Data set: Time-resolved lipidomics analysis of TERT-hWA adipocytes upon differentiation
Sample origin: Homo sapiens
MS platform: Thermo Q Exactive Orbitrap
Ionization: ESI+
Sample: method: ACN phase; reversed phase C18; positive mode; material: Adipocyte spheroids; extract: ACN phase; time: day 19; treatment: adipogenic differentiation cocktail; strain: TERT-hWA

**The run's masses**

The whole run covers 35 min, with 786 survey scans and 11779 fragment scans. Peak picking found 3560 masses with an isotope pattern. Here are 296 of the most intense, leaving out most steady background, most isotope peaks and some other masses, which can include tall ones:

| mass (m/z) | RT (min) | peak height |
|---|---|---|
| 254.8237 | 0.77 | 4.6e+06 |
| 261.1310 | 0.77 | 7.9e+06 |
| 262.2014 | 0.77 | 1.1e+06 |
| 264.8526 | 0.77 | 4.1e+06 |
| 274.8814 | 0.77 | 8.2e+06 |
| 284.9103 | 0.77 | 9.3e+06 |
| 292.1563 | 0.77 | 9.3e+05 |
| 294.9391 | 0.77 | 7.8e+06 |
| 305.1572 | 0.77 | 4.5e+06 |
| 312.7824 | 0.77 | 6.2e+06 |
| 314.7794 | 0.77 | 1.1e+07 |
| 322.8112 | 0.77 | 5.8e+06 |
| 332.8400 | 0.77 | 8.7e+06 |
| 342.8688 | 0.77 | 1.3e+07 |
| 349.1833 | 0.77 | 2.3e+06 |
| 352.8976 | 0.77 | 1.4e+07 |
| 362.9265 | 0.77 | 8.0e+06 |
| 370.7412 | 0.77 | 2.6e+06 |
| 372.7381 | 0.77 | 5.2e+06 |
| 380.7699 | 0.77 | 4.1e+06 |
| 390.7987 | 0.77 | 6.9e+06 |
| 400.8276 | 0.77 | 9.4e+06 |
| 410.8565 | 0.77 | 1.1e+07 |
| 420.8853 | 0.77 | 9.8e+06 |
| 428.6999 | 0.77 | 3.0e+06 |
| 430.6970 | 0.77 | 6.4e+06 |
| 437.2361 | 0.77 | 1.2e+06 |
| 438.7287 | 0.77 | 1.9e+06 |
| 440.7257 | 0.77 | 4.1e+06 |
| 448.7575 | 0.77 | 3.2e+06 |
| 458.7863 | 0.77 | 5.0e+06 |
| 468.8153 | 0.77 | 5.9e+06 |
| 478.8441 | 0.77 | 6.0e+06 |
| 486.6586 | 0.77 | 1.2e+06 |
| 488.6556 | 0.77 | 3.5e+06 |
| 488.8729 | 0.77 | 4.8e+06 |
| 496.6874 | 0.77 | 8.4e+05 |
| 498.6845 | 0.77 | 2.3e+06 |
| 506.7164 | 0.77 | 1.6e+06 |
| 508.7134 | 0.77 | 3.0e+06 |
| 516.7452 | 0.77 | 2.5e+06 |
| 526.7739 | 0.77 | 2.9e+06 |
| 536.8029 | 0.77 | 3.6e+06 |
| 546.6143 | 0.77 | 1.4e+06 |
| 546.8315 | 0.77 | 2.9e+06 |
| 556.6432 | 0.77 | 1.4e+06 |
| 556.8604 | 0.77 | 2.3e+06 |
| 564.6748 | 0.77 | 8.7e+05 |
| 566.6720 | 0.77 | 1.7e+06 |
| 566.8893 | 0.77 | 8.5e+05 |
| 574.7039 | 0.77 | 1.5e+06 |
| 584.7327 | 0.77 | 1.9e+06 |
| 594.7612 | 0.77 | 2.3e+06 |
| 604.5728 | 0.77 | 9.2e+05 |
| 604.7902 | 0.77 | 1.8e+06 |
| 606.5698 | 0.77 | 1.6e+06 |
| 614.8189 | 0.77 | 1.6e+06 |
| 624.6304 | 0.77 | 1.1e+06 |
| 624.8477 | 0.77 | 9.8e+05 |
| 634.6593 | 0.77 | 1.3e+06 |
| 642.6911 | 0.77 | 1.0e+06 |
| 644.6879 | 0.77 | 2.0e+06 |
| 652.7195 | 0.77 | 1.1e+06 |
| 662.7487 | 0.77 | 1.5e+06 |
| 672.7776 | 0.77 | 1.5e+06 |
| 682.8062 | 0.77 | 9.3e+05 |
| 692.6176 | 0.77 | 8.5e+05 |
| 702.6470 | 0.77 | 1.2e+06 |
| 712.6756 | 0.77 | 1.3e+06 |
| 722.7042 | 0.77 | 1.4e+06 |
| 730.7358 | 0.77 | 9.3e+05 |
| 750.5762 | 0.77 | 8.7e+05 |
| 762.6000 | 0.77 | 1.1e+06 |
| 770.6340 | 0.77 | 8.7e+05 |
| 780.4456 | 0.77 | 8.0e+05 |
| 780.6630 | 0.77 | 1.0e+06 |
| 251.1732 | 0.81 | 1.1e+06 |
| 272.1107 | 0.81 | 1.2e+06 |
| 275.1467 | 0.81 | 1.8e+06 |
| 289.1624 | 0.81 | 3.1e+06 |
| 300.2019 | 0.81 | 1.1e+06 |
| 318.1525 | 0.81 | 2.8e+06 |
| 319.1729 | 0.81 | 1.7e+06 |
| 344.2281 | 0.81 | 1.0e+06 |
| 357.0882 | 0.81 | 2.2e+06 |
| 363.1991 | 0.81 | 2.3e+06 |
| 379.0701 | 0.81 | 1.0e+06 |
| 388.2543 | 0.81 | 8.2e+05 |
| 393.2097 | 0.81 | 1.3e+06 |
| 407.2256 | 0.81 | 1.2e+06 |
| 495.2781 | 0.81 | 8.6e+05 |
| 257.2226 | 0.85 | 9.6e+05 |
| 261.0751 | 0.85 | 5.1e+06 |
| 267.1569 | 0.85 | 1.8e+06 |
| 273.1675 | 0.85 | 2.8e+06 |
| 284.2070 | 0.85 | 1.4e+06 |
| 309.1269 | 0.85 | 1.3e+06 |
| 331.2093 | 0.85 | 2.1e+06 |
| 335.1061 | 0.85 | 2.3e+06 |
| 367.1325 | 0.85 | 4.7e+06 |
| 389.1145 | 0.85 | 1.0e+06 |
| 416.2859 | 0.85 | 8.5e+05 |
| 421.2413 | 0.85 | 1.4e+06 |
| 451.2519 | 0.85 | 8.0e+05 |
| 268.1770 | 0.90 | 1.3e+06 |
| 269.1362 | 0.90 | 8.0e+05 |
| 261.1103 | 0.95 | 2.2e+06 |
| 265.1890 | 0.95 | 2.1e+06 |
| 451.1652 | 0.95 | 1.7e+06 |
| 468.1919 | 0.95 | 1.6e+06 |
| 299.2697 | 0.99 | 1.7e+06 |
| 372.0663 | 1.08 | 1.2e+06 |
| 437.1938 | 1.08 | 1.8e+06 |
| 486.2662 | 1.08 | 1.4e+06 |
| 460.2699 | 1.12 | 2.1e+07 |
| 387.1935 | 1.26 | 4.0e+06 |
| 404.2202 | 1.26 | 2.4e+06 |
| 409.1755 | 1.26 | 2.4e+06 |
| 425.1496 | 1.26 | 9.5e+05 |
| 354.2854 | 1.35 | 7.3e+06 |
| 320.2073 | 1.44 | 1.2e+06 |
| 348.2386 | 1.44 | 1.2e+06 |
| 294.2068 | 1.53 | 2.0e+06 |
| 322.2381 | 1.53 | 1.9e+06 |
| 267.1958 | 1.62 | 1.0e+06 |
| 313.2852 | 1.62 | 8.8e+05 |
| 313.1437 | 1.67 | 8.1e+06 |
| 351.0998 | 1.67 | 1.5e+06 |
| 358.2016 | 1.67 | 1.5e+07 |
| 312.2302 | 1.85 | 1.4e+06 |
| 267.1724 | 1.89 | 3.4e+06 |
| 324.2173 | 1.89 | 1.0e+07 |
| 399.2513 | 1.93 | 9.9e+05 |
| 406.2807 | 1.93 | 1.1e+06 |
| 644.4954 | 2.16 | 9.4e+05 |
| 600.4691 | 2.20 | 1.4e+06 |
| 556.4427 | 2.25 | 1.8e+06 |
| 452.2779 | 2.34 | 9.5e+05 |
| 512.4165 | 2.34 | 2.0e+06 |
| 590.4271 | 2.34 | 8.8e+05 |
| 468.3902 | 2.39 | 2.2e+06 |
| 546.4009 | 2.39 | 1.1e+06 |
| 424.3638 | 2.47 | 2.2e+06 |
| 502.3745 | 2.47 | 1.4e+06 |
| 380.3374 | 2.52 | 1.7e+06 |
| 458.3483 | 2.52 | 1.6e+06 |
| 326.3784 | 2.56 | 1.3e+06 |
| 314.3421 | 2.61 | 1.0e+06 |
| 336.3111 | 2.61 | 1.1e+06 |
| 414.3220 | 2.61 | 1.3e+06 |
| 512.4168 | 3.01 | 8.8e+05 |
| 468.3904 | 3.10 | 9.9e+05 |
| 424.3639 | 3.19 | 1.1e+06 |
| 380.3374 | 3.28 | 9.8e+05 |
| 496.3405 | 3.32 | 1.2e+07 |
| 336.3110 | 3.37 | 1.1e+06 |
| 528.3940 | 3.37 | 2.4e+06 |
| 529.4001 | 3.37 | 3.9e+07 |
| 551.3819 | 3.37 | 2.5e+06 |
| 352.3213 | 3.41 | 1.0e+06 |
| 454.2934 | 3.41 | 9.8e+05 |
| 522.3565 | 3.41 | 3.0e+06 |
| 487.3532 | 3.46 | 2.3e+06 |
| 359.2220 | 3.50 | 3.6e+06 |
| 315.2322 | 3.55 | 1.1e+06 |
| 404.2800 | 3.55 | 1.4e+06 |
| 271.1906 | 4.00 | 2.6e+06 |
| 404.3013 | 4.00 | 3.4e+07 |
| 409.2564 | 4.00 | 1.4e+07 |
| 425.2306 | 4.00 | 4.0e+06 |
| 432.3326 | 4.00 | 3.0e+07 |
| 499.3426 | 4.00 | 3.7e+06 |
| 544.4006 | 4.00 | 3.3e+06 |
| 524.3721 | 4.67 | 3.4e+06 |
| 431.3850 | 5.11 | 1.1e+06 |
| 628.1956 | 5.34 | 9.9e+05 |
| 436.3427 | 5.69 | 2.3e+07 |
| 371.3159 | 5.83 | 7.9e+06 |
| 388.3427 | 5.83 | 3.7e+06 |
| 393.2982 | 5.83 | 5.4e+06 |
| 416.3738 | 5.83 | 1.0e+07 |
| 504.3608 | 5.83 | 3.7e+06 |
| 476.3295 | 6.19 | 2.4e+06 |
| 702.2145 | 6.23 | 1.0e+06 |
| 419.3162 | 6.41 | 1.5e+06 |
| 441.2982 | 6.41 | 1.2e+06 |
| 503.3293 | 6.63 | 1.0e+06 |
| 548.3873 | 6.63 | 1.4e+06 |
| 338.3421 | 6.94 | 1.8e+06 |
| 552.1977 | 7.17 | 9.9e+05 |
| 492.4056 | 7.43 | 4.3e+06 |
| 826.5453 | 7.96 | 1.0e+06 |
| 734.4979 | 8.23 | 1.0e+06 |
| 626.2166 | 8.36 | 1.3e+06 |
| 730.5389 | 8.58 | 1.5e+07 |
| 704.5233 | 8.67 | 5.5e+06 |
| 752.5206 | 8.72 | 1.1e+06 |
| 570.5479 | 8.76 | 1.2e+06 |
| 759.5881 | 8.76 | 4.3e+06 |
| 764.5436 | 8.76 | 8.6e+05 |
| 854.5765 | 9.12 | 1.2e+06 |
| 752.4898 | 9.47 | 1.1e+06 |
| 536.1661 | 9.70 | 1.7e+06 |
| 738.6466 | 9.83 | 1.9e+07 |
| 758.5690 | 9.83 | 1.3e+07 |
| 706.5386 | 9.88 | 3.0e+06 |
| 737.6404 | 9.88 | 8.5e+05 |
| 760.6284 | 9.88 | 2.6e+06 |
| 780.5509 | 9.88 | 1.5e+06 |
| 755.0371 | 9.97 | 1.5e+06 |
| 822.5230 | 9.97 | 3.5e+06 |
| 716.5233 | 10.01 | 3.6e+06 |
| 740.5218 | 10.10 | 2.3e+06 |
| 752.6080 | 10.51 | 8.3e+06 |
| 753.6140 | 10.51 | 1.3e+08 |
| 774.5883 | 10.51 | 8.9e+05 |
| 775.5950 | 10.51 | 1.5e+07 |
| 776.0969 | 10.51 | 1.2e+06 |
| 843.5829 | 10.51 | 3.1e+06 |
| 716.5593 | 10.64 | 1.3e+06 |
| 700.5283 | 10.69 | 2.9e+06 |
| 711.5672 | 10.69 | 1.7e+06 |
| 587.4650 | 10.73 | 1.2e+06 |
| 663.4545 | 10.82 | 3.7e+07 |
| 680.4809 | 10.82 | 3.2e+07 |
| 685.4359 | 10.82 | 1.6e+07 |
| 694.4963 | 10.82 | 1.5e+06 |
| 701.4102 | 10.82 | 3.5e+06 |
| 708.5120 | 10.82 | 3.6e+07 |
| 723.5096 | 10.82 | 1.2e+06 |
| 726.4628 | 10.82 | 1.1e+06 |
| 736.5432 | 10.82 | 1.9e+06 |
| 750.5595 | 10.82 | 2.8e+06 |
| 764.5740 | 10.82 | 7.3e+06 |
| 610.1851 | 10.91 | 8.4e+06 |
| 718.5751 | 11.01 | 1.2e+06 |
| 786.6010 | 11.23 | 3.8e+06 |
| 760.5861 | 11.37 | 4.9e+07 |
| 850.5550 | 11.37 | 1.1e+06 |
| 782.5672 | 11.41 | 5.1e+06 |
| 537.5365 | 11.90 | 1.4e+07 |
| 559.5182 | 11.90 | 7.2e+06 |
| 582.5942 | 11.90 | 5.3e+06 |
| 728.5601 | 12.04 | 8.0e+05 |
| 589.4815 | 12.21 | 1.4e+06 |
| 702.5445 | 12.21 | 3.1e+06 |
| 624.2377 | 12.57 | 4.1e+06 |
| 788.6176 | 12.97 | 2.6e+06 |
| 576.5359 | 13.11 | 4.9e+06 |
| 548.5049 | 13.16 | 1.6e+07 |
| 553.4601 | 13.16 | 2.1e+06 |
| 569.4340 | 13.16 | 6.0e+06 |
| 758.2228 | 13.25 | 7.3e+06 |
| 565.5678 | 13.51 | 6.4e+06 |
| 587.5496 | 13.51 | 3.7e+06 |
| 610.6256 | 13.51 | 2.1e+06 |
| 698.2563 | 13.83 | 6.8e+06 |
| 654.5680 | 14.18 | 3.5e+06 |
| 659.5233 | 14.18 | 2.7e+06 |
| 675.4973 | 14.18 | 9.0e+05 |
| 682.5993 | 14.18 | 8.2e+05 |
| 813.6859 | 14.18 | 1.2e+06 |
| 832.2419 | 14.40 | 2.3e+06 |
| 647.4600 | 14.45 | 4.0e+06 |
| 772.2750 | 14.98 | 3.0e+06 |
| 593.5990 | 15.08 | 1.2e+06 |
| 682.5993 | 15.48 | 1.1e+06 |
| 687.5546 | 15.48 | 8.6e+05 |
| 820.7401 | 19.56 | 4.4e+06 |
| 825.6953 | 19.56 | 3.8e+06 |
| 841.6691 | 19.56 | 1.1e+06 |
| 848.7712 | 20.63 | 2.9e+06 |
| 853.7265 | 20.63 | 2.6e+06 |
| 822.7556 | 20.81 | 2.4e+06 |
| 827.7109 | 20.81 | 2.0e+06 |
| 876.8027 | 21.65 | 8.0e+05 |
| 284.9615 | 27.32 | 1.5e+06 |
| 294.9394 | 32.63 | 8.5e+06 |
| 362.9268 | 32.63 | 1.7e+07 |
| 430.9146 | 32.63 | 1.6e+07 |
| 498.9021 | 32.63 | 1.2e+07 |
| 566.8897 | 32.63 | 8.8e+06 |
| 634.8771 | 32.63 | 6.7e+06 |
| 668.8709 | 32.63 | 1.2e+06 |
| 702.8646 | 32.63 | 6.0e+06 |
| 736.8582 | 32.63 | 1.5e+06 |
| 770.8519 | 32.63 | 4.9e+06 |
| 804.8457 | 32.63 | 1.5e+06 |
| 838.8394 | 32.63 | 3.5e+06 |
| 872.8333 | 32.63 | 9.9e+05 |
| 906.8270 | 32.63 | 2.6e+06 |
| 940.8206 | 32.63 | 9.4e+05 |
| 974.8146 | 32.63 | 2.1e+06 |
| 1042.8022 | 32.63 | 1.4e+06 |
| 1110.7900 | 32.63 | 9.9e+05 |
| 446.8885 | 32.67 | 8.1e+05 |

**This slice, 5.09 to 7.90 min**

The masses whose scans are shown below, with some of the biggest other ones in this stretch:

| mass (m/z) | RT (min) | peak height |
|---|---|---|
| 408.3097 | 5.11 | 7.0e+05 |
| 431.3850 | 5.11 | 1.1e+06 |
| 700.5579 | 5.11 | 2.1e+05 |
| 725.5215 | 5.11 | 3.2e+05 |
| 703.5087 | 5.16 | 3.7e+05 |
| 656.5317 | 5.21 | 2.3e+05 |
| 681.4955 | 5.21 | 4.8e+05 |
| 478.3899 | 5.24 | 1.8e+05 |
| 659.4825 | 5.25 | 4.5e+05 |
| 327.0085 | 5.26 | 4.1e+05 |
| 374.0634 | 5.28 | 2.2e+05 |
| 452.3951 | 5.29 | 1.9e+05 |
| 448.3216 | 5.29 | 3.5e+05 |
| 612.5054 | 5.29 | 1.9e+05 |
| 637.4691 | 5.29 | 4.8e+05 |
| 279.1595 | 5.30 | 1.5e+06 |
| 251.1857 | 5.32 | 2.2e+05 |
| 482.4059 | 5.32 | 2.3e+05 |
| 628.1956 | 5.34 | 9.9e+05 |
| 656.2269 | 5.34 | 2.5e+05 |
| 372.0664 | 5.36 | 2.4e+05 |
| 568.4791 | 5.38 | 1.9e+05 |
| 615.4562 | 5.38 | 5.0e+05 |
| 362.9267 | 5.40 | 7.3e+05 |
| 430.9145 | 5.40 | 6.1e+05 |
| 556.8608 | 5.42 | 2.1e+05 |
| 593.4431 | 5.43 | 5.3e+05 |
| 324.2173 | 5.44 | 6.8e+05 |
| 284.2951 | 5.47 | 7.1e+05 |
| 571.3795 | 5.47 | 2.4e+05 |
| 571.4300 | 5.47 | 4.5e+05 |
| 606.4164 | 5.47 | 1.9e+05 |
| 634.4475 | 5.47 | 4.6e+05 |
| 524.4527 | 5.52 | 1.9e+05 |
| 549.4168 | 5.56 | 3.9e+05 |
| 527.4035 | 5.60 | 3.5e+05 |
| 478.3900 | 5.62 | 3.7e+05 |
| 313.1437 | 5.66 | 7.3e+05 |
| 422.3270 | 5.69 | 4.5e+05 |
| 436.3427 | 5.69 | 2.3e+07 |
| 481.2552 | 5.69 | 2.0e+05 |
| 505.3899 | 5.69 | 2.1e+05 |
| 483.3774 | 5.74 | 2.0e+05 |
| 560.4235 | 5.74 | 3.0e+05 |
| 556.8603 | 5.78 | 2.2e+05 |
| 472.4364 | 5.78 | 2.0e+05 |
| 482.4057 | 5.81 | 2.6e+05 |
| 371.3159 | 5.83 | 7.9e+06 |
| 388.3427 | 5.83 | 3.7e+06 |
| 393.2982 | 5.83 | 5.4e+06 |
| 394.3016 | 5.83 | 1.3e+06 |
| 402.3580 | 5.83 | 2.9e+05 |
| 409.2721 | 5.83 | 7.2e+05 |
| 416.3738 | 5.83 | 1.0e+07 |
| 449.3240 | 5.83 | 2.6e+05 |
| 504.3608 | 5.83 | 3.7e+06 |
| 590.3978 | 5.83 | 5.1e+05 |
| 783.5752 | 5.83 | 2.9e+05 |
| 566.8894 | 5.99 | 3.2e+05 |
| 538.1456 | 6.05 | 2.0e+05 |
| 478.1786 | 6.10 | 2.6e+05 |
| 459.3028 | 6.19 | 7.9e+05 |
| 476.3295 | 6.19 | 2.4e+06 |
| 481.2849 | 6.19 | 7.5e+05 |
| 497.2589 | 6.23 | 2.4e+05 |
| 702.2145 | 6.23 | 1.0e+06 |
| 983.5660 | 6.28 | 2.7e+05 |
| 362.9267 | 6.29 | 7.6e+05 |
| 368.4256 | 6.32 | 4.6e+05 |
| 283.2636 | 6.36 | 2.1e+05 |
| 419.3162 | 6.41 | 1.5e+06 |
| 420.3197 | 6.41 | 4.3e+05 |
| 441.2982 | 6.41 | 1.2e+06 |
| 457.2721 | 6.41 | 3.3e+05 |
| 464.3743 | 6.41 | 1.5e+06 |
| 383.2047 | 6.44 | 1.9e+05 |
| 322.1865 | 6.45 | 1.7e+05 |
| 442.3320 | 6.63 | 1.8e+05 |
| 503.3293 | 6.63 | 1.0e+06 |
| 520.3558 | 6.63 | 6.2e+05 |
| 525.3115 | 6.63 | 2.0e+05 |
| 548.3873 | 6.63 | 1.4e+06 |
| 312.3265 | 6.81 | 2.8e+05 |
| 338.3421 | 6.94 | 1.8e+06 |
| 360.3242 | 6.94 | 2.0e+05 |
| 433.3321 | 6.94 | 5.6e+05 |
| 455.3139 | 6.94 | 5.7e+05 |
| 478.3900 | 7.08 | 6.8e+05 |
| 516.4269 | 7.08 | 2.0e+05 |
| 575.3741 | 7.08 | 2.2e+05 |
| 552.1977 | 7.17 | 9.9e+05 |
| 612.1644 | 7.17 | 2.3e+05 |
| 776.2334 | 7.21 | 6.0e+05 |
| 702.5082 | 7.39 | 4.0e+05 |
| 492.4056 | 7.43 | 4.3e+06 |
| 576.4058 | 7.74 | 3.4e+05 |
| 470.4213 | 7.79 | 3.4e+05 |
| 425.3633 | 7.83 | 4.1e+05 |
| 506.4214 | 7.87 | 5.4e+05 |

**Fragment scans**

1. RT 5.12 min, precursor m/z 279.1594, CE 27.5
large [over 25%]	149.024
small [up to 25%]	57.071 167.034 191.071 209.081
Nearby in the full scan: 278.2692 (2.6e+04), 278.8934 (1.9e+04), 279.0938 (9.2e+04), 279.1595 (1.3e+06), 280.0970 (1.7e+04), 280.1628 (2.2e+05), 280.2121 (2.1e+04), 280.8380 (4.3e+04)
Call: Likely formula C16H22O4 ([M+H]+, ion C16H23O4+). Class: Benzene and substituted derivatives.
Fragment ions:
  57.071: C4H9+
  149.024: C8H5O3+
  167.034: C8H7O4+
  191.071: C11H11O3+ (C5H12O lost)
  209.081: C11H13O4+ (C5H10 lost)
Ranked candidates for C16H22O4 [M+H]+:
  6% 2-O-pentan-2-yl 1-O-propyl benzene-1,2-dicarboxylate, CCCOC(=O)c1ccccc1C(=O)OC(C)CCC
  4% Dibutyl phthalate, CCCCOC(=O)c1ccccc1C(=O)OCCCC
  3% Diisobutyl phthalate, CC(C)COC(=O)c1ccccc1C(=O)OCC(C)C
  87% other

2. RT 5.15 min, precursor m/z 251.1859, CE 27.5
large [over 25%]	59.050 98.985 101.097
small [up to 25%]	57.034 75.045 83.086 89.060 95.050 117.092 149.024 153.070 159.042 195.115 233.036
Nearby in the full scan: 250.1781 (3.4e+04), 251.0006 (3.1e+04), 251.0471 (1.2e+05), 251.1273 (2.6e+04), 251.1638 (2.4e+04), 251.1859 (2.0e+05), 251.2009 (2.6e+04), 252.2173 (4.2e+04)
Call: Likely formula C12H26O5 ([M+H]+, ion C12H27O5+). Class: Organooxygen compounds.
Fragment ions:
  57.034: C3H5O+
  59.050: C3H7O+
  75.045: C3H7O2+
  83.086: C6H11+
  89.060: C4H9O2+
  95.050: C6H7O+
  101.097: C6H13O+
  117.092: C6H13O2+
Ranked candidates for C12H26O5 [M+H]+:
  31% Tetrapropylene glycol, CC(O)COC(C)COC(C)COC(C)CO
  6% 1-[2-[2-(2-hydroxypropoxy)propoxy]propoxy]propan-2-ol, CC(O)COCC(C)OCC(C)OCC(C)O
  5% 3-[3-[3-(3-hydroxypropoxy)propoxy]propoxy]propan-1-ol, OCCCOCCCOCCCOCCCO
  3% CC(O)COC(C)COCC(C)OCC(C)O
  55% other

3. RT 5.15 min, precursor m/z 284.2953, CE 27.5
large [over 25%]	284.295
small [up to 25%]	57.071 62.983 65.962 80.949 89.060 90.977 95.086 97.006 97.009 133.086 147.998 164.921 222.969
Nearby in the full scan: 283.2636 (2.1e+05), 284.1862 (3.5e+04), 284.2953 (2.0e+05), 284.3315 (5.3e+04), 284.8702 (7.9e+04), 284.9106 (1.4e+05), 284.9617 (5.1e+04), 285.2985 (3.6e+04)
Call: No formula scored well. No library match. The spectrum may be mixed.

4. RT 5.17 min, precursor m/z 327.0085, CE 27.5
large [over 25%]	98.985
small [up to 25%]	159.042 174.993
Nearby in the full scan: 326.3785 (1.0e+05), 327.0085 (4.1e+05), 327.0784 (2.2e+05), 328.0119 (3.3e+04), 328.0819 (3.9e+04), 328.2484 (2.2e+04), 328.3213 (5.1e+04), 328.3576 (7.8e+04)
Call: Tentative composition C9H19Cl3O4P+.

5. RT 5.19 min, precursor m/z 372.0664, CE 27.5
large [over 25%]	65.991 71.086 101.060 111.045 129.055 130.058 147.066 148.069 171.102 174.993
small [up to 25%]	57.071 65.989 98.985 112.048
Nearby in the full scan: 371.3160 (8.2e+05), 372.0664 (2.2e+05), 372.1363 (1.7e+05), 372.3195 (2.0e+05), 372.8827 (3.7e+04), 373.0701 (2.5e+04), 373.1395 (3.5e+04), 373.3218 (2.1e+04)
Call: Fragments with one fitting formula: 171.102 C9H15O3+, 147.066 C6H11O4+, 129.055 C6H9O3+, 111.045 C6H7O2+, 101.060 C5H9O2+. No formula scored well. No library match. The spectrum may be mixed.

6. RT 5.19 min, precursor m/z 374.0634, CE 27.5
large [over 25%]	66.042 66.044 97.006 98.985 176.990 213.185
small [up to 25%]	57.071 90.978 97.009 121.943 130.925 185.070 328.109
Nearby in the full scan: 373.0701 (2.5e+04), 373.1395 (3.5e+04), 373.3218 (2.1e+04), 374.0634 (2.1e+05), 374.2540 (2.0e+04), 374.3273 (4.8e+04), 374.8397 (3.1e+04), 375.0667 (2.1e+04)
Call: Likely inorganic or metal-containing ion. This scan alone may not settle the call.

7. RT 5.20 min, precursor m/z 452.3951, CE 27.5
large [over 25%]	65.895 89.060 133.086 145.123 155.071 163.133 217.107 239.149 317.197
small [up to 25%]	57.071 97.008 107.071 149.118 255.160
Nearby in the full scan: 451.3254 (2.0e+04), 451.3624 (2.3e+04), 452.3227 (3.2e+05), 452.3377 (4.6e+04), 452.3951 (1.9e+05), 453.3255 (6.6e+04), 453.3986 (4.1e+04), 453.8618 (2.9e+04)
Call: Likely formula C24H50O6 ([M+NH4]+, ion C24H54NO6+). The spectrum may be mixed.
Fragment ions:
  57.071: C4H9+
  107.071: C4H11O3+
  145.123: C8H17O2+
  149.118: C7H17O3+
  155.071: C8H11O3+
  163.133: C8H19O3+
  239.149: C10H23O6+
Ranked candidates for C24H50O6 [M+NH4]+:
  19% CCCCCCCCCCCCCCOCCOCCOCCOCCOCCO
  9% CCCCCCCCCCOCCOCCOCCOCCOCCOCCCC
  72% other

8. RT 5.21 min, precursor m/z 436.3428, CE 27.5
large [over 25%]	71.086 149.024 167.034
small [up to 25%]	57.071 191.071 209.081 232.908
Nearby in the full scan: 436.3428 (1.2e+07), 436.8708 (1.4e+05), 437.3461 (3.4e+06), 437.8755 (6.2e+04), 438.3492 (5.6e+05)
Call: Likely formula C26H42O4 ([M+NH4]+, ion C26H46NO4+). Class: Benzene and substituted derivatives.
Fragment ions:
  57.071: C4H9+
  71.086: C5H11+
  149.024: C8H5O3+
  167.034: C8H7O4+
  191.071: C11H11O3+
  209.081: C11H13O4+
Ranked candidates for C26H42O4 [M+NH4]+:
  11% Dinonyl phthalate, CCCCCCCCCOC(=O)c1ccccc1C(=O)OCCCCCCCCC
  5% Octyl decyl phthalate, CCCCCCCCCCOC(=O)c1ccccc1C(=O)OCCCCCCCC
  4% 1-O-heptyl 2-O-undecyl benzene-1,2-dicarboxylate, CCCCCCCCCCCOC(=O)c1ccccc1C(=O)OCCCCCCC
  3% bis(2-ethylheptyl) benzene-1,2-dicarboxylate, CCCCCC(CC)COC(=O)c1ccccc1C(=O)OCC(CC)CCCCC
  77% other

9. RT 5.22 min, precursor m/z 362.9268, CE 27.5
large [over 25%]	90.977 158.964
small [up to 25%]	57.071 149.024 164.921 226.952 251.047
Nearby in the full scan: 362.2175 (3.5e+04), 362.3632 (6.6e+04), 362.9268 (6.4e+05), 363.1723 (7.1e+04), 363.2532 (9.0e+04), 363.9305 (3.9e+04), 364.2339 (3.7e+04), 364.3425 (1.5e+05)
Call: Likely salt cluster ion.

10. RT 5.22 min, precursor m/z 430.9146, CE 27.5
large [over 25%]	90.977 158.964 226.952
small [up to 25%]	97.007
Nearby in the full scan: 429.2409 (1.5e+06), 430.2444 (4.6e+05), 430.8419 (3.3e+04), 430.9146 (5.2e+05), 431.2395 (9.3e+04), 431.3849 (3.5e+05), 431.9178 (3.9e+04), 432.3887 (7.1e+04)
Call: Likely salt cluster ion.

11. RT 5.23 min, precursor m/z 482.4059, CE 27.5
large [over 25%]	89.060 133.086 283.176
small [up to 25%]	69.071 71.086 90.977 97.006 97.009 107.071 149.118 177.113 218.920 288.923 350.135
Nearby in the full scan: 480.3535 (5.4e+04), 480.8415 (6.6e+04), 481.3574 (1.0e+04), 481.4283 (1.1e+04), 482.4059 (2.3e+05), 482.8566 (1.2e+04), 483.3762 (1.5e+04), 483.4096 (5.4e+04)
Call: Likely formula C25H52O7 ([M+NH4]+, ion C25H56NO7+). Class: Organooxygen compounds.
Fragment ions:
  69.071: C5H9+
  71.086: C5H11+
  107.071: C4H11O3+
  149.118: C7H17O3+
  283.176: C12H27O7+
Ranked candidates for C25H52O7 [M+NH4]+:
  27% CCCCCCCCCCCCCOCCOCCOCCOCCOCCOCCO
  8% CCCCCCCCCCCC(C)OCCOCCOCCOCCOCCOCCO (in silico)
  65% other

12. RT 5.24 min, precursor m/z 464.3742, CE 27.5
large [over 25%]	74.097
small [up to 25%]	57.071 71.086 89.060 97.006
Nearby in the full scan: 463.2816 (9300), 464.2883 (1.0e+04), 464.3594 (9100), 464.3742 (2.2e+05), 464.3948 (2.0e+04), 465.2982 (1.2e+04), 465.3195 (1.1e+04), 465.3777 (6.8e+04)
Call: Tentative composition C28H50NO4+.
Fragment ions:
  57.071: C4H9+
  71.086: C5H11+

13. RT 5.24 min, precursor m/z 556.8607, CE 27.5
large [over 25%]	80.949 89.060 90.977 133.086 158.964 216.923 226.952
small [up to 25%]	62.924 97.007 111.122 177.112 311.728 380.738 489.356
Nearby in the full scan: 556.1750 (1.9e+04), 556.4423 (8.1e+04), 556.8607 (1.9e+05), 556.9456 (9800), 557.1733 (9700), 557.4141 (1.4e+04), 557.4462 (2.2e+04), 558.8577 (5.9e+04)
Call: Likely inorganic or metal-containing ion.

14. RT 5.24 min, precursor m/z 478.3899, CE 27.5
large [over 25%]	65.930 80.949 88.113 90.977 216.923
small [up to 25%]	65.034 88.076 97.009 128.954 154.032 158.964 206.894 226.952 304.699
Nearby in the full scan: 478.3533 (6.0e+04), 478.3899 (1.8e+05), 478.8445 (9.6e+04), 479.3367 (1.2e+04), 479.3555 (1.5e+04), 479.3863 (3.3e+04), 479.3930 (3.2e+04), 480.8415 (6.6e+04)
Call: Tentative composition C29H52NO4+. This scan alone may not settle the call. Some main peaks are unassigned, so the spectrum may be mixed.

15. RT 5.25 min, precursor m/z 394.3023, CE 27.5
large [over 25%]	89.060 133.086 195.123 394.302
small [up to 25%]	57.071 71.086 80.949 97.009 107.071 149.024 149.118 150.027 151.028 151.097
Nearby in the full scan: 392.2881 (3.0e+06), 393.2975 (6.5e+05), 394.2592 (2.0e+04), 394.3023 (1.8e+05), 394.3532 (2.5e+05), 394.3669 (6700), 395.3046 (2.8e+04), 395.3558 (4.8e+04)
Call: Fragments with one fitting formula: 151.097 C6H15O4+, 149.118 C7H17O3+, 133.086 C6H13O3+, 107.071 C4H11O3+, 89.060 C4H9O2+. No formula scored well. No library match. The spectrum may be mixed.

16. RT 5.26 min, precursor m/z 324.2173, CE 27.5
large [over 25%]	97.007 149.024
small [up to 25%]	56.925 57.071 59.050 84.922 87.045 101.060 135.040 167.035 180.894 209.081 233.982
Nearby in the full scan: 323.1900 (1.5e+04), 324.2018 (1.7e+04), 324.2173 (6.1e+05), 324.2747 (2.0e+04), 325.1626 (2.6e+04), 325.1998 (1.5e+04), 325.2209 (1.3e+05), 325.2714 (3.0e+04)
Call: Likely formula C18H26O4 ([M+NH4]+, ion C18H30NO4+). Class: Benzene and substituted derivatives.
Fragment ions:
  57.071: C4H9+
  59.050: C3H7O+
  87.045: C4H7O2+
  101.060: C5H9O2+
  149.024: C8H5O3+
  167.035: C8H7O4+
  209.081: C11H13O4+
Ranked candidates for C18H26O4 [M+NH4]+:
  16% 2-O-heptyl 1-O-propyl benzene-1,2-dicarboxylate, CCCCCCCOC(=O)c1ccccc1C(=O)OCCC
  6% CCCOC(=O)c1ccccc1C(=O)OC(C(C)C)C(C)C
  5% 4-O-heptyl 1-O-propyl benzene-1,4-dicarboxylate, CCCCCCCOC(=O)c1ccc(C(=O)OCCC)cc1
  3% 3-O-heptyl 1-O-propyl benzene-1,3-dicarboxylate, CCCCCCCOC(=O)c1cccc(C(=O)OCCC)c1
  70% other

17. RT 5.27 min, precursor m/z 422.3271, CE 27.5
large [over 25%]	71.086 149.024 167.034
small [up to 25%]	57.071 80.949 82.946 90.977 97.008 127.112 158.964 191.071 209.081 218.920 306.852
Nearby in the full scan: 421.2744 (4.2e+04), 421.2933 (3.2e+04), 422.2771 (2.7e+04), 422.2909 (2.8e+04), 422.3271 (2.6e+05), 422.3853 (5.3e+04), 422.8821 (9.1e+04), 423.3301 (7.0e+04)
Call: Likely formula C25H40O4 ([M+NH4]+, ion C25H44NO4+). Class: Benzene and substituted derivatives.
Fragment ions:
  57.071: C4H9+
  71.086: C5H11+
  127.112: C8H15O+
  149.024: C8H5O3+
  167.034: C8H7O4+
  191.071: C11H11O3+
  209.081: C11H13O4+
Ranked candidates for C25H40O4 [M+NH4]+:
  4% 3-O-nonyl 1-O-octyl benzene-1,3-dicarboxylate, CCCCCCCCCOC(=O)c1cccc(C(=O)OCCCCCCCC)c1
  4% 1-O-propyl 3-O-tetradecyl benzene-1,3-dicarboxylate, CCCCCCCCCCCCCCOC(=O)c1cccc(C(=O)OCCC)c1
  4% 1-O-propyl 4-O-tetradecyl benzene-1,4-dicarboxylate, CCCCCCCCCCCCCCOC(=O)c1ccc(C(=O)OCCC)cc1
  88% other

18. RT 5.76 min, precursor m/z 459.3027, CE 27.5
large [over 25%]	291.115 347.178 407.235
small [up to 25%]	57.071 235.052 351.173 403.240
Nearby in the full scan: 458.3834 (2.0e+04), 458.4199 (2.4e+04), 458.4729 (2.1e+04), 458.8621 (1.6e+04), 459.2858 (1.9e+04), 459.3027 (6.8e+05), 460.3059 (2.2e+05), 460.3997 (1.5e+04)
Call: Tentatively bis(2,4-ditert-butylphenyl) hydrogen phosphite, CC(C)(C)c1ccc(OP(O)Oc2ccc(C(C)(C)C)cc2C(C)(C)C)c(C(C)(C)C)c1 (C28H43O3P, [M+H]+). Class: Benzene and substituted derivatives.
Fragment ions:
  57.071: C4H9+
  235.052: C12H12O3P+
  291.115: C16H20O3P+
  347.178: C20H28O3P+
  403.240: C24H36O3P+ (C4H8 lost)
Ranked candidates for C28H43O3P [M+H]+:
  60% bis(2,4-ditert-butylphenyl) hydrogen phosphite, CC(C)(C)c1ccc(OP(O)Oc2ccc(C(C)(C)C)cc2C(C)(C)C)c(C(C)(C)C)c1
  40% other

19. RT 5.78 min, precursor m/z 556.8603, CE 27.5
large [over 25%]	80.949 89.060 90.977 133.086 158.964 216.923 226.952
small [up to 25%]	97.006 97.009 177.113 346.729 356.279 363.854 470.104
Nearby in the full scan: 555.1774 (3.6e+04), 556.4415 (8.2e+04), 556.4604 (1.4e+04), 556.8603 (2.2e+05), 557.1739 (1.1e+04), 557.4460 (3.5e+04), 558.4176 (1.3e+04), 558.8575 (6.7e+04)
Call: Likely inorganic or metal-containing ion.

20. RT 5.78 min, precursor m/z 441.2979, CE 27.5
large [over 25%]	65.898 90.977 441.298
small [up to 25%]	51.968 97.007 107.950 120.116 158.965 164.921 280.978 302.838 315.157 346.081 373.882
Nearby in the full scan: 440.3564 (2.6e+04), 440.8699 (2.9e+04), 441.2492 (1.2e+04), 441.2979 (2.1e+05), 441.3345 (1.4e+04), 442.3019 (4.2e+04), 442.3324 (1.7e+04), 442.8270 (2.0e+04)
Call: Ion formula C26H42NaO4+; adduct and structure open. This scan alone may not settle the call.

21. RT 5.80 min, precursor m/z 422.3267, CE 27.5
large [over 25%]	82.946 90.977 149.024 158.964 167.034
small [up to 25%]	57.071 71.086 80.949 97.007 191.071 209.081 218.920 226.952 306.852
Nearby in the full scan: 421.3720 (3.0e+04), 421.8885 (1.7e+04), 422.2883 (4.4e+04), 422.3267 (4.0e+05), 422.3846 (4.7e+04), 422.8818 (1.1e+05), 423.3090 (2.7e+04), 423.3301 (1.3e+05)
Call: Likely formula C25H40O4 ([M+NH4]+, ion C25H44NO4+). Class: Benzene and substituted derivatives.
Fragment ions:
  57.071: C4H9+
  71.086: C5H11+
  149.024: C8H5O3+
  167.034: C8H7O4+
  191.071: C11H11O3+
  209.081: C11H13O4+
Ranked candidates for C25H40O4 [M+NH4]+:
  4% 3-O-nonyl 1-O-octyl benzene-1,3-dicarboxylate, CCCCCCCCCOC(=O)c1cccc(C(=O)OCCCCCCCC)c1
  4% 1-O-propyl 3-O-tetradecyl benzene-1,3-dicarboxylate, CCCCCCCCCCCCCCOC(=O)c1cccc(C(=O)OCCC)c1
  4% 1-O-propyl 4-O-tetradecyl benzene-1,4-dicarboxylate, CCCCCCCCCCCCCCOC(=O)c1ccc(C(=O)OCCC)cc1
  88% other

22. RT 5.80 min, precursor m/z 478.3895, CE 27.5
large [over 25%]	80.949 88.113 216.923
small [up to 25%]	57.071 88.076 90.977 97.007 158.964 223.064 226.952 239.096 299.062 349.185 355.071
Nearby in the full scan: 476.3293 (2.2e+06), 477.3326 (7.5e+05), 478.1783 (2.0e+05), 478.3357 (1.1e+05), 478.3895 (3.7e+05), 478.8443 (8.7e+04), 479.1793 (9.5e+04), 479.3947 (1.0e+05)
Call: Tentative composition C29H52NO4+. This scan alone may not settle the call. The spectrum may be mixed.

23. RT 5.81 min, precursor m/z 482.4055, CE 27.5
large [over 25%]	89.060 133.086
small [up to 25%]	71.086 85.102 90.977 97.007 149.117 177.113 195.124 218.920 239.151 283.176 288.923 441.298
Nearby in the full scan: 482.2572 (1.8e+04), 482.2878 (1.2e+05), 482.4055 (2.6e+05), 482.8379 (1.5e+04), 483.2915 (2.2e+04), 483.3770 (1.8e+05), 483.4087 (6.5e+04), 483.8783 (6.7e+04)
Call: Likely formula C25H52O7 ([M+NH4]+, ion C25H56NO7+).
Fragment ions:
  71.086: C5H11+
  85.102: C6H13+
  149.117: C7H17O3+
  195.124: C8H19O5+
  283.176: C12H27O7+
Ranked candidates for C25H52O7 [M+NH4]+:
  27% CCCCCCCCCCCCCOCCOCCOCCOCCOCCOCCO
  8% CCCCCCCCCCCC(C)OCCOCCOCCOCCOCCOCCO (in silico)
  65% other

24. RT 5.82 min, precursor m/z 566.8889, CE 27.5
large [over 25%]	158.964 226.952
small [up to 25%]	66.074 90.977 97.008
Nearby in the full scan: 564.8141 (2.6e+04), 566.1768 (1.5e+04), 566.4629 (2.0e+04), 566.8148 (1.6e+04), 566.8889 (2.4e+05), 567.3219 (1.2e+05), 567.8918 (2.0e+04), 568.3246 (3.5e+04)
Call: Likely salt cluster ion.

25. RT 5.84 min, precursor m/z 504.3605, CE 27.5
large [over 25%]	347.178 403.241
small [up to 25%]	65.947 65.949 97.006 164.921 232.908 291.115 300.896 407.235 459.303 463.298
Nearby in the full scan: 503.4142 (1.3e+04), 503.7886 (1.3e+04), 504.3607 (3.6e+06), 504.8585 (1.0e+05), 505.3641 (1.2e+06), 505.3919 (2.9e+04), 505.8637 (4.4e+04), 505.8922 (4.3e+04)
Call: Formula candidates: C30H51NO3P+, score 0.28. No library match.

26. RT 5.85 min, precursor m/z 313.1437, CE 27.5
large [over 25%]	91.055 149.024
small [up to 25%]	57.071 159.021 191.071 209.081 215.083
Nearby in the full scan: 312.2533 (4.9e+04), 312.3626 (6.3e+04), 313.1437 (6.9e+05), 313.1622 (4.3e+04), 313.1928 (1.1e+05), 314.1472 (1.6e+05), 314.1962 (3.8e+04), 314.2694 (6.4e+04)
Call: Likely Benzyl butyl phthalate, CCCCOC(=O)c1ccccc1C(=O)OCc1ccccc1 or a close isomer (C19H20O4, [M+H]+). Class: Benzene and substituted derivatives.
Fragment ions:
  57.071: C4H9+
  91.055: C7H7+
  149.024: C8H5O3+
  191.071: C11H11O3+
  209.081: C11H13O4+

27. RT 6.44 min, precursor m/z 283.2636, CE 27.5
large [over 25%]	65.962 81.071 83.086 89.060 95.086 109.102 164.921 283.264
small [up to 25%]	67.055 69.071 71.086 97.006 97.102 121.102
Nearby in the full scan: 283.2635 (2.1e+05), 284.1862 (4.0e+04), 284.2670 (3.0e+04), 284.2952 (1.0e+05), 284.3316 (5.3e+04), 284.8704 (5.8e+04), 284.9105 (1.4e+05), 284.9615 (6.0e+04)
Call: Likely formula C18H34O2 ([M+H]+, ion C18H35O2+).
Fragment ions:
  67.055: C5H7+
  69.071: C5H9+
  71.086: C5H11+
  81.071: C6H9+
  83.086: C6H11+
  95.086: C7H11+
  97.102: C7H13+
  109.102: C8H13+
  121.102: C9H13+
  283.264: precursor

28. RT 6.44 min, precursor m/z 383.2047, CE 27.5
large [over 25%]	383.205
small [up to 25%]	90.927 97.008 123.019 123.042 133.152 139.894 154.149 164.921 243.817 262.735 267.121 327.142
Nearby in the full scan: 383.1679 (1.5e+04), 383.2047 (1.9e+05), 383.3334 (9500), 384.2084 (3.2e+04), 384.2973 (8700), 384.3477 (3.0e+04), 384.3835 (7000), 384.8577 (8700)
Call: Tentatively Tributyl citrate, CCCCOC(=O)CC(O)(CC(=O)OCCCC)C(=O)OCCCC or a related isomer (C18H32O7, [M+Na]+).

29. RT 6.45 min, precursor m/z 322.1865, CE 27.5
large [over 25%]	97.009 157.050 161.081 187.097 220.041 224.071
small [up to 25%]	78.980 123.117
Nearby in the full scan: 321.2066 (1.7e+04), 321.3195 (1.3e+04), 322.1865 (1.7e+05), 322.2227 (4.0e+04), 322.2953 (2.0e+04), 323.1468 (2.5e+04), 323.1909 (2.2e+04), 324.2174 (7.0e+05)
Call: Fragments with one fitting formula: 161.081 C7H13O4+, 123.117 C9H15+. No formula scored well. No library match.

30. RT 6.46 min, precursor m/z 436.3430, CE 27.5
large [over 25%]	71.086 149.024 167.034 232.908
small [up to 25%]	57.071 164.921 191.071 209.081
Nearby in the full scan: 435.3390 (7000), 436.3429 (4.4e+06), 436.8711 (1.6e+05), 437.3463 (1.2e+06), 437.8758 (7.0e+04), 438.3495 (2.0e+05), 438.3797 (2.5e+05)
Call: Tentatively Diisononyl phthalate, CC(C)CCCCCCOC(=O)c1ccccc1C(=O)OCCCCCCC(C)C or a related isomer (C26H42O4, [M+NH4]+). Class: Benzene and substituted derivatives.
Fragment ions:
  57.071: C4H9+
  71.086: C5H11+
  149.024: C8H5O3+
  167.034: C8H7O4+
  191.071: C11H11O3+
  209.081: C11H13O4+
Ranked candidates for C26H42O4 [M+NH4]+:
  27% Diisononyl phthalate, CC(C)CCCCCCOC(=O)c1ccccc1C(=O)OCCCCCCC(C)C
  3% 3-O-pentadecyl 1-O-propyl benzene-1,3-dicarboxylate, CCCCCCCCCCCCCCCOC(=O)c1cccc(C(=O)OCCC)c1
  3% Dinonyl phthalate, CCCCCCCCCOC(=O)c1ccccc1C(=O)OCCCCCCCCC
  3% Octyl decyl phthalate, CCCCCCCCCCOC(=O)c1ccccc1C(=O)OCCCCCCCC
  64% other

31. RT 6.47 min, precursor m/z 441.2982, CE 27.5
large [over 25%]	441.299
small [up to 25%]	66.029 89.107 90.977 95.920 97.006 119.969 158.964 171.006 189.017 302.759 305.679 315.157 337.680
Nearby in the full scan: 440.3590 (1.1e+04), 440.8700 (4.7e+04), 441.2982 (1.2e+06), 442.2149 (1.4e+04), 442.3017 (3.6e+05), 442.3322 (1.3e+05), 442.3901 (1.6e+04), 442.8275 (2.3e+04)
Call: Likely Diisononyl phthalate, CC(C)CCCCCCOC(=O)c1ccccc1C(=O)OCCCCCCC(C)C or a close isomer (C26H42O4, [M+Na]+).

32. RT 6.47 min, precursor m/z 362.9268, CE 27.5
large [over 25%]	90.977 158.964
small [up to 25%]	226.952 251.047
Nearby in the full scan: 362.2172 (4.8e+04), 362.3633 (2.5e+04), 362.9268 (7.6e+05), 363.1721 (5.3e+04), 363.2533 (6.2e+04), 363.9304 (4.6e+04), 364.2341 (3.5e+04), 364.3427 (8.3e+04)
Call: Likely salt cluster ion.

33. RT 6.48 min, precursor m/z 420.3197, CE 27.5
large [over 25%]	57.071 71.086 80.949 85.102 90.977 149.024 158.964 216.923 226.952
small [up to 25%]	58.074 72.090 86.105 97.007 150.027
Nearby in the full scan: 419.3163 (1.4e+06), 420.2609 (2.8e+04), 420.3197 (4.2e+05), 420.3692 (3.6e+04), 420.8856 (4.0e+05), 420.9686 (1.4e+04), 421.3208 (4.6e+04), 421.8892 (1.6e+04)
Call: Ion formula C26H43O4+; adduct and structure open. What was isolated is the M+1 isotope of that ion.

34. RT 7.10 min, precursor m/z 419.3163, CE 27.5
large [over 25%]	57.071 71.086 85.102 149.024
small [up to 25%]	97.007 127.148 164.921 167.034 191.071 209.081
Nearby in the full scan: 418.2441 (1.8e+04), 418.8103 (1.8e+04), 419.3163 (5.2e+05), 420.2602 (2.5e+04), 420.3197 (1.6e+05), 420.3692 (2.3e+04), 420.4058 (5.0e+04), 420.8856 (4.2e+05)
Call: This mass peaks at the same time as that of scan 31, and together they fit one molecule, C26H42O4, as [M+Na]+ there and [M+H]+ here. Without that clue: Fragments with one fitting formula: 127.148 C9H19+, 85.102 C6H13+. No formula scored well. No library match.

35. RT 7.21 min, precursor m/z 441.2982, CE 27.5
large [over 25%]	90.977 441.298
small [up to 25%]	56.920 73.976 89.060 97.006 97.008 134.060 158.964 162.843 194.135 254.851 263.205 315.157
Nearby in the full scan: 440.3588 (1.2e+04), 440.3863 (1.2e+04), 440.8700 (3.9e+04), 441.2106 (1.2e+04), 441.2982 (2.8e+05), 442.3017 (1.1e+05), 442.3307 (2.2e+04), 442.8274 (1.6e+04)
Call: Ion formula C26H42NaO4+; adduct and structure open.

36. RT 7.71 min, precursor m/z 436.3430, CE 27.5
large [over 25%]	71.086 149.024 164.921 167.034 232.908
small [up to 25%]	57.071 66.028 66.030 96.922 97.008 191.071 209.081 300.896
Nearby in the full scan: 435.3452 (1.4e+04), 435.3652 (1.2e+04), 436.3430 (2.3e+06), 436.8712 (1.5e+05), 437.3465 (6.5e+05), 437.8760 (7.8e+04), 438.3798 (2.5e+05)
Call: Tentatively Diisononyl phthalate, CC(C)CCCCCCOC(=O)c1ccccc1C(=O)OCCCCCCC(C)C or a related isomer (C26H42O4, [M+NH4]+). Class: Benzene and substituted derivatives.
Fragment ions:
  57.071: C4H9+
  71.086: C5H11+
  149.024: C8H5O3+
  167.034: C8H7O4+
  191.071: C11H11O3+
  209.081: C11H13O4+
Ranked candidates for C26H42O4 [M+NH4]+:
  27% Diisononyl phthalate, CC(C)CCCCCCOC(=O)c1ccccc1C(=O)OCCCCCCC(C)C
  3% 3-O-pentadecyl 1-O-propyl benzene-1,3-dicarboxylate, CCCCCCCCCCCCCCCOC(=O)c1cccc(C(=O)OCCC)c1
  3% Dinonyl phthalate, CCCCCCCCCOC(=O)c1ccccc1C(=O)OCCCCCCCCC
  3% Octyl decyl phthalate, CCCCCCCCCCOC(=O)c1ccccc1C(=O)OCCCCCCCC
  64% other

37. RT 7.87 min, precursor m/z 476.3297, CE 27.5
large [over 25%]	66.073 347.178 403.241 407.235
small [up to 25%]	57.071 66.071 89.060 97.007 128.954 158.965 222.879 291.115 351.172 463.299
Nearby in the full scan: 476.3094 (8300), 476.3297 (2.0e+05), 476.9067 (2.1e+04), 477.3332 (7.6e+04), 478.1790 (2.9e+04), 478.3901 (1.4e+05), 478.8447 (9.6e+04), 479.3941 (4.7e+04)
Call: This mass peaks at the same time as that of scan 18, and together they fit one molecule, C28H43O3P, as [M+H]+ there and [M+NH4]+ here. Tentatively bis(2,4-ditert-butylphenyl) hydrogen phosphite, CC(C)(C)c1ccc(OP(O)Oc2ccc(C(C)(C)C)cc2C(C)(C)C)c(C(C)(C)C)c1 (C28H43O3P, [M+NH4]+). Class: Benzene and substituted derivatives. This scan alone may not settle the call.
Fragment ions:
  57.071: C4H9+
  291.115: C16H20O3P+
  347.178: C20H28O3P+
  403.241: C24H36O3P+ (C4H11N lost)
Ranked candidates for C28H43O3P [M+NH4]+:
  52% bis(2,4-ditert-butylphenyl) hydrogen phosphite, CC(C)(C)c1ccc(OP(O)Oc2ccc(C(C)(C)C)cc2C(C)(C)C)c(C(C)(C)C)c1
  48% other

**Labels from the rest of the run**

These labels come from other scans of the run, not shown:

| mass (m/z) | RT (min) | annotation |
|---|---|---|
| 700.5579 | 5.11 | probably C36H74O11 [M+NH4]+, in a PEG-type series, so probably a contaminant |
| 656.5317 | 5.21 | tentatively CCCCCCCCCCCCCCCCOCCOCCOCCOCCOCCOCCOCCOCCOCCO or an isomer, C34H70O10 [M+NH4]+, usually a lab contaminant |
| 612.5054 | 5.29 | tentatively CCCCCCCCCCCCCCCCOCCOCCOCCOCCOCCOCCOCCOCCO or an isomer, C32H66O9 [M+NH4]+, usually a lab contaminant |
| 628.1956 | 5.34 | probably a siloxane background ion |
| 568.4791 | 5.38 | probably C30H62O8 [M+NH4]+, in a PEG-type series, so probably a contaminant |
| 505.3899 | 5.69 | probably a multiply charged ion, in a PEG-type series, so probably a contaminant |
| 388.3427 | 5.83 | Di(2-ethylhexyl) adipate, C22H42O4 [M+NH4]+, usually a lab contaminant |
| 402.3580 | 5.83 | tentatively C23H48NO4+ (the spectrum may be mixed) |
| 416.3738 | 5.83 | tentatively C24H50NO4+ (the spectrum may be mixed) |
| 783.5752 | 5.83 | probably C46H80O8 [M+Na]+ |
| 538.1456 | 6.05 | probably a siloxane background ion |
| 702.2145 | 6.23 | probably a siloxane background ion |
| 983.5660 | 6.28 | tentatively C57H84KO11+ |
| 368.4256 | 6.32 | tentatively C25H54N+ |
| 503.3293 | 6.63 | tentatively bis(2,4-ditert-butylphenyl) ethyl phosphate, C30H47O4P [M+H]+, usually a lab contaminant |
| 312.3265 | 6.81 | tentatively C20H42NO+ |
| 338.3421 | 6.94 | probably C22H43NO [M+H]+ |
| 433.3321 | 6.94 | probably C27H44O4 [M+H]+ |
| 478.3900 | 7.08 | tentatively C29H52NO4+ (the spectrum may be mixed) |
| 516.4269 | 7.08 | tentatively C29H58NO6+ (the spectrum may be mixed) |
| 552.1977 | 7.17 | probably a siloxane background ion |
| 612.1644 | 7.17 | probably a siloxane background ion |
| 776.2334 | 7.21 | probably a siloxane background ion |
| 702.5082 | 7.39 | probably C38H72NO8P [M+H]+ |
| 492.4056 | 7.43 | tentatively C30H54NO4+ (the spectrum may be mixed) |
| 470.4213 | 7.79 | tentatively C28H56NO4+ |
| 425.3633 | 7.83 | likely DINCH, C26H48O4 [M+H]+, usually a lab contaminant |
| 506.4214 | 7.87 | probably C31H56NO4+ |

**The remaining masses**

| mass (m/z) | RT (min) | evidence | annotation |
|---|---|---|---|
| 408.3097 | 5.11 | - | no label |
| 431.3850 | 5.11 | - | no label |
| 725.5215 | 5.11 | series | likely an ethoxylated polymer, one of a series with steps of C2H4O |
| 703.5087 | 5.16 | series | likely an ethoxylated polymer, one of a series with steps of C2H4O |
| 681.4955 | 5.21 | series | likely an ethoxylated polymer, one of a series with steps of C2H4O |
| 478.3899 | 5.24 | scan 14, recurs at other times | tentatively C29H52NO4+ (the spectrum may be mixed) (perhaps background, or a peak's tail) |
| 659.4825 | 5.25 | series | likely an ethoxylated polymer, one of a series with steps of C2H4O |
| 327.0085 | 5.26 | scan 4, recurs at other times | tentatively C9H19Cl3O4P+ (perhaps background, or a peak's tail) |
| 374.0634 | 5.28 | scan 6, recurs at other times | probably an inorganic or metal-containing ion (perhaps background, or a peak's tail) |
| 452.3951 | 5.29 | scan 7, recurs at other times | probably C24H50O6 [M+NH4]+ (the spectrum may be mixed) (perhaps background, or a peak's tail) |
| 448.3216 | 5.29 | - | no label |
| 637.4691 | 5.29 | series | likely an ethoxylated polymer, one of a series with steps of C2H4O |
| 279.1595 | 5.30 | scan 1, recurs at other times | probably C16H22O4 [M+H]+ (perhaps background, or a peak's tail) |
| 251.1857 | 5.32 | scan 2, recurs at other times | probably C12H26O5 [M+H]+ (perhaps background, or a peak's tail) |
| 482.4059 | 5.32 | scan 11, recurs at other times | probably C25H52O7 [M+NH4]+ (perhaps background, or a peak's tail) |
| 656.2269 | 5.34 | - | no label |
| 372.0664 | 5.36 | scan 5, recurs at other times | no label (perhaps background, or a peak's tail) |
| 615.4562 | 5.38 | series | likely an ethoxylated polymer, one of a series with steps of C2H4O |
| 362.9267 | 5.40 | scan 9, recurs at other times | probably a salt cluster ion (perhaps background, or a peak's tail) |
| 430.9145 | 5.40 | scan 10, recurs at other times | probably a salt cluster ion (perhaps background, or a peak's tail) |
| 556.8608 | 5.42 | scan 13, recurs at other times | probably an inorganic or metal-containing ion (perhaps background, or a peak's tail) |
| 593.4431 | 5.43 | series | likely an ethoxylated polymer, one of a series with steps of C2H4O |
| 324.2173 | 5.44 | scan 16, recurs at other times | probably C18H26O4 [M+NH4]+ (perhaps background, or a peak's tail) |
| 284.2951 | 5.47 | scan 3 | no label |
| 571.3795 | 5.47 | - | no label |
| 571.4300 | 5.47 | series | likely an ethoxylated polymer, one of a series with steps of C2H4O |
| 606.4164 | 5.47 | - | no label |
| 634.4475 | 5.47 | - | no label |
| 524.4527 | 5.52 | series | likely an ethoxylated polymer, one of a series with steps of C2H4O |
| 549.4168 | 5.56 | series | likely an ethoxylated polymer, one of a series with steps of C2H4O |
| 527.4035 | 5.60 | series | likely an ethoxylated polymer, one of a series with steps of C2H4O |
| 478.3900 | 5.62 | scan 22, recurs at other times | tentatively C29H52NO4+ (the spectrum may be mixed) (perhaps background, or a peak's tail) |
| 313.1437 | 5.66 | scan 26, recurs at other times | likely Benzyl butyl phthalate or an isomer, C19H20O4 [M+H]+, usually a lab contaminant (perhaps background, or a peak's tail) |
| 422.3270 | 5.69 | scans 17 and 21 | probably C25H40O4 [M+NH4]+ |
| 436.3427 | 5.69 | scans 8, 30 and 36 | tentatively Diisononyl phthalate or an isomer, C26H42O4 [M+NH4]+, usually a lab contaminant |
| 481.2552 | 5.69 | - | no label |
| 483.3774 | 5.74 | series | likely an ethoxylated polymer, one of a series with steps of C2H4O |
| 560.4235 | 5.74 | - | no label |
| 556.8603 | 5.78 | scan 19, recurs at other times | probably an inorganic or metal-containing ion (perhaps background, or a peak's tail) |
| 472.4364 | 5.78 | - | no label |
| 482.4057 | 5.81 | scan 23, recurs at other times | probably C25H52O7 [M+NH4]+ (perhaps background, or a peak's tail) |
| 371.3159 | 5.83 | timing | probably [M+H]+ of the molecule that gives 388.3427 (Di(2-ethylhexyl) adipate), usually a lab contaminant |
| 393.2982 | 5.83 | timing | probably [M+Na]+ of the molecule that gives 388.3427 (Di(2-ethylhexyl) adipate), usually a lab contaminant |
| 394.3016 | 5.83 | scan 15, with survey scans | probably an isotope peak of 393.2982 |
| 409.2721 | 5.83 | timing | probably [M+K]+ of the molecule that gives 388.3427 (Di(2-ethylhexyl) adipate), usually a lab contaminant |
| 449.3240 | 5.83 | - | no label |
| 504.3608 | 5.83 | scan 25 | no label |
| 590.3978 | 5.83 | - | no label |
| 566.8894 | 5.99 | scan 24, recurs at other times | probably a salt cluster ion (perhaps background, or a peak's tail) |
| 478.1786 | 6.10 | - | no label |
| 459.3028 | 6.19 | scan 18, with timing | probably [M+H]+ of the molecule that gives 476.3295 (C28H43O3P), usually a lab contaminant |
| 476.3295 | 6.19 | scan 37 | tentatively bis(2,4-ditert-butylphenyl) hydrogen phosphite, C28H43O3P [M+NH4]+, usually a lab contaminant |
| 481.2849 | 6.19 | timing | probably [M+Na]+ of the molecule that gives 476.3295 (C28H43O3P), usually a lab contaminant |
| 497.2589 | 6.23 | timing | probably [M+K]+ of the molecule that gives 476.3295 (C28H43O3P), usually a lab contaminant |
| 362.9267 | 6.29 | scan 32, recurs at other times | probably a salt cluster ion (perhaps background, or a peak's tail) |
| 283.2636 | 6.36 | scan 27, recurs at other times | probably C18H34O2 [M+H]+ (perhaps background, or a peak's tail) |
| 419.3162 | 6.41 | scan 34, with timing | probably [M+H]+ of the molecule that gives 441.2982 (likely Diisononyl phthalate or an isomer), usually a lab contaminant |
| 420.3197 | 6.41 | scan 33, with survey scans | probably an isotope peak of 419.3162 |
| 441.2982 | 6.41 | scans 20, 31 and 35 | likely Diisononyl phthalate or an isomer, C26H42O4 [M+Na]+, usually a lab contaminant |
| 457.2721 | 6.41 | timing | probably [M+K]+ of the molecule that gives 441.2982 (likely Diisononyl phthalate or an isomer), usually a lab contaminant |
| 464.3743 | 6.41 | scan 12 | tentatively C28H50NO4+ |
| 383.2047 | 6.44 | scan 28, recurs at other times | tentatively Tributyl citrate or an isomer, C18H32O7 [M+Na]+, usually a lab contaminant (perhaps background, or a peak's tail) |
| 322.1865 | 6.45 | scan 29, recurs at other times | no label (perhaps background, or a peak's tail) |
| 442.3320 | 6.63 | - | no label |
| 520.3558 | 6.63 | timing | probably [M+NH4]+ of the molecule that gives 503.3293 (tentatively bis(2,4-ditert-butylphenyl) ethyl phosphate), usually a lab contaminant |
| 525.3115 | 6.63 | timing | probably [M+Na]+ of the molecule that gives 503.3293 (tentatively bis(2,4-ditert-butylphenyl) ethyl phosphate), usually a lab contaminant |
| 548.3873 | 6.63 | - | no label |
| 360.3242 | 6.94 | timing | probably [M+Na]+ of the molecule that gives 338.3421 (C22H43NO) |
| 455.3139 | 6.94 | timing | probably [M+Na]+ of the molecule that gives 433.3321 (C27H44O4) |
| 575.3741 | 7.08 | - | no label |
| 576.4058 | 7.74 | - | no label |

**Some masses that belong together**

- At 5.83 min, 4 masses probably come from one molecule, Di(2-ethylhexyl) adipate (C22H42O4), usually a lab contaminant: 388.3427 [M+NH4]+, 371.3159 [M+H]+, 393.2982 [M+Na]+ and 409.2721 [M+K]+.
- At 6.19 min, 4 masses probably come from one molecule, tentatively bis(2,4-ditert-butylphenyl) hydrogen phosphite (C28H43O3P), usually a lab contaminant: 476.3295 [M+NH4]+, 459.3028 [M+H]+, 481.2849 [M+Na]+ and 497.2589 [M+K]+.
- At 6.41 min, 3 masses probably come from one molecule, likely Diisononyl phthalate or an isomer (C26H42O4), usually a lab contaminant: 441.2982 [M+Na]+, 419.3162 [M+H]+ and 457.2721 [M+K]+.
- At 6.63 min, 3 masses probably come from one molecule, tentatively bis(2,4-ditert-butylphenyl) ethyl phosphate (C30H47O4P), usually a lab contaminant: 503.3293 [M+H]+, 525.3115 [M+Na]+ and 520.3558 [M+NH4]+.
- At 6.94 min, 2 masses probably come from one molecule, C22H43NO: 338.3421 [M+H]+ and 360.3242 [M+Na]+.
- At 6.94 min, 2 masses probably come from one molecule, C27H44O4: 433.3321 [M+H]+ and 455.3139 [M+Na]+.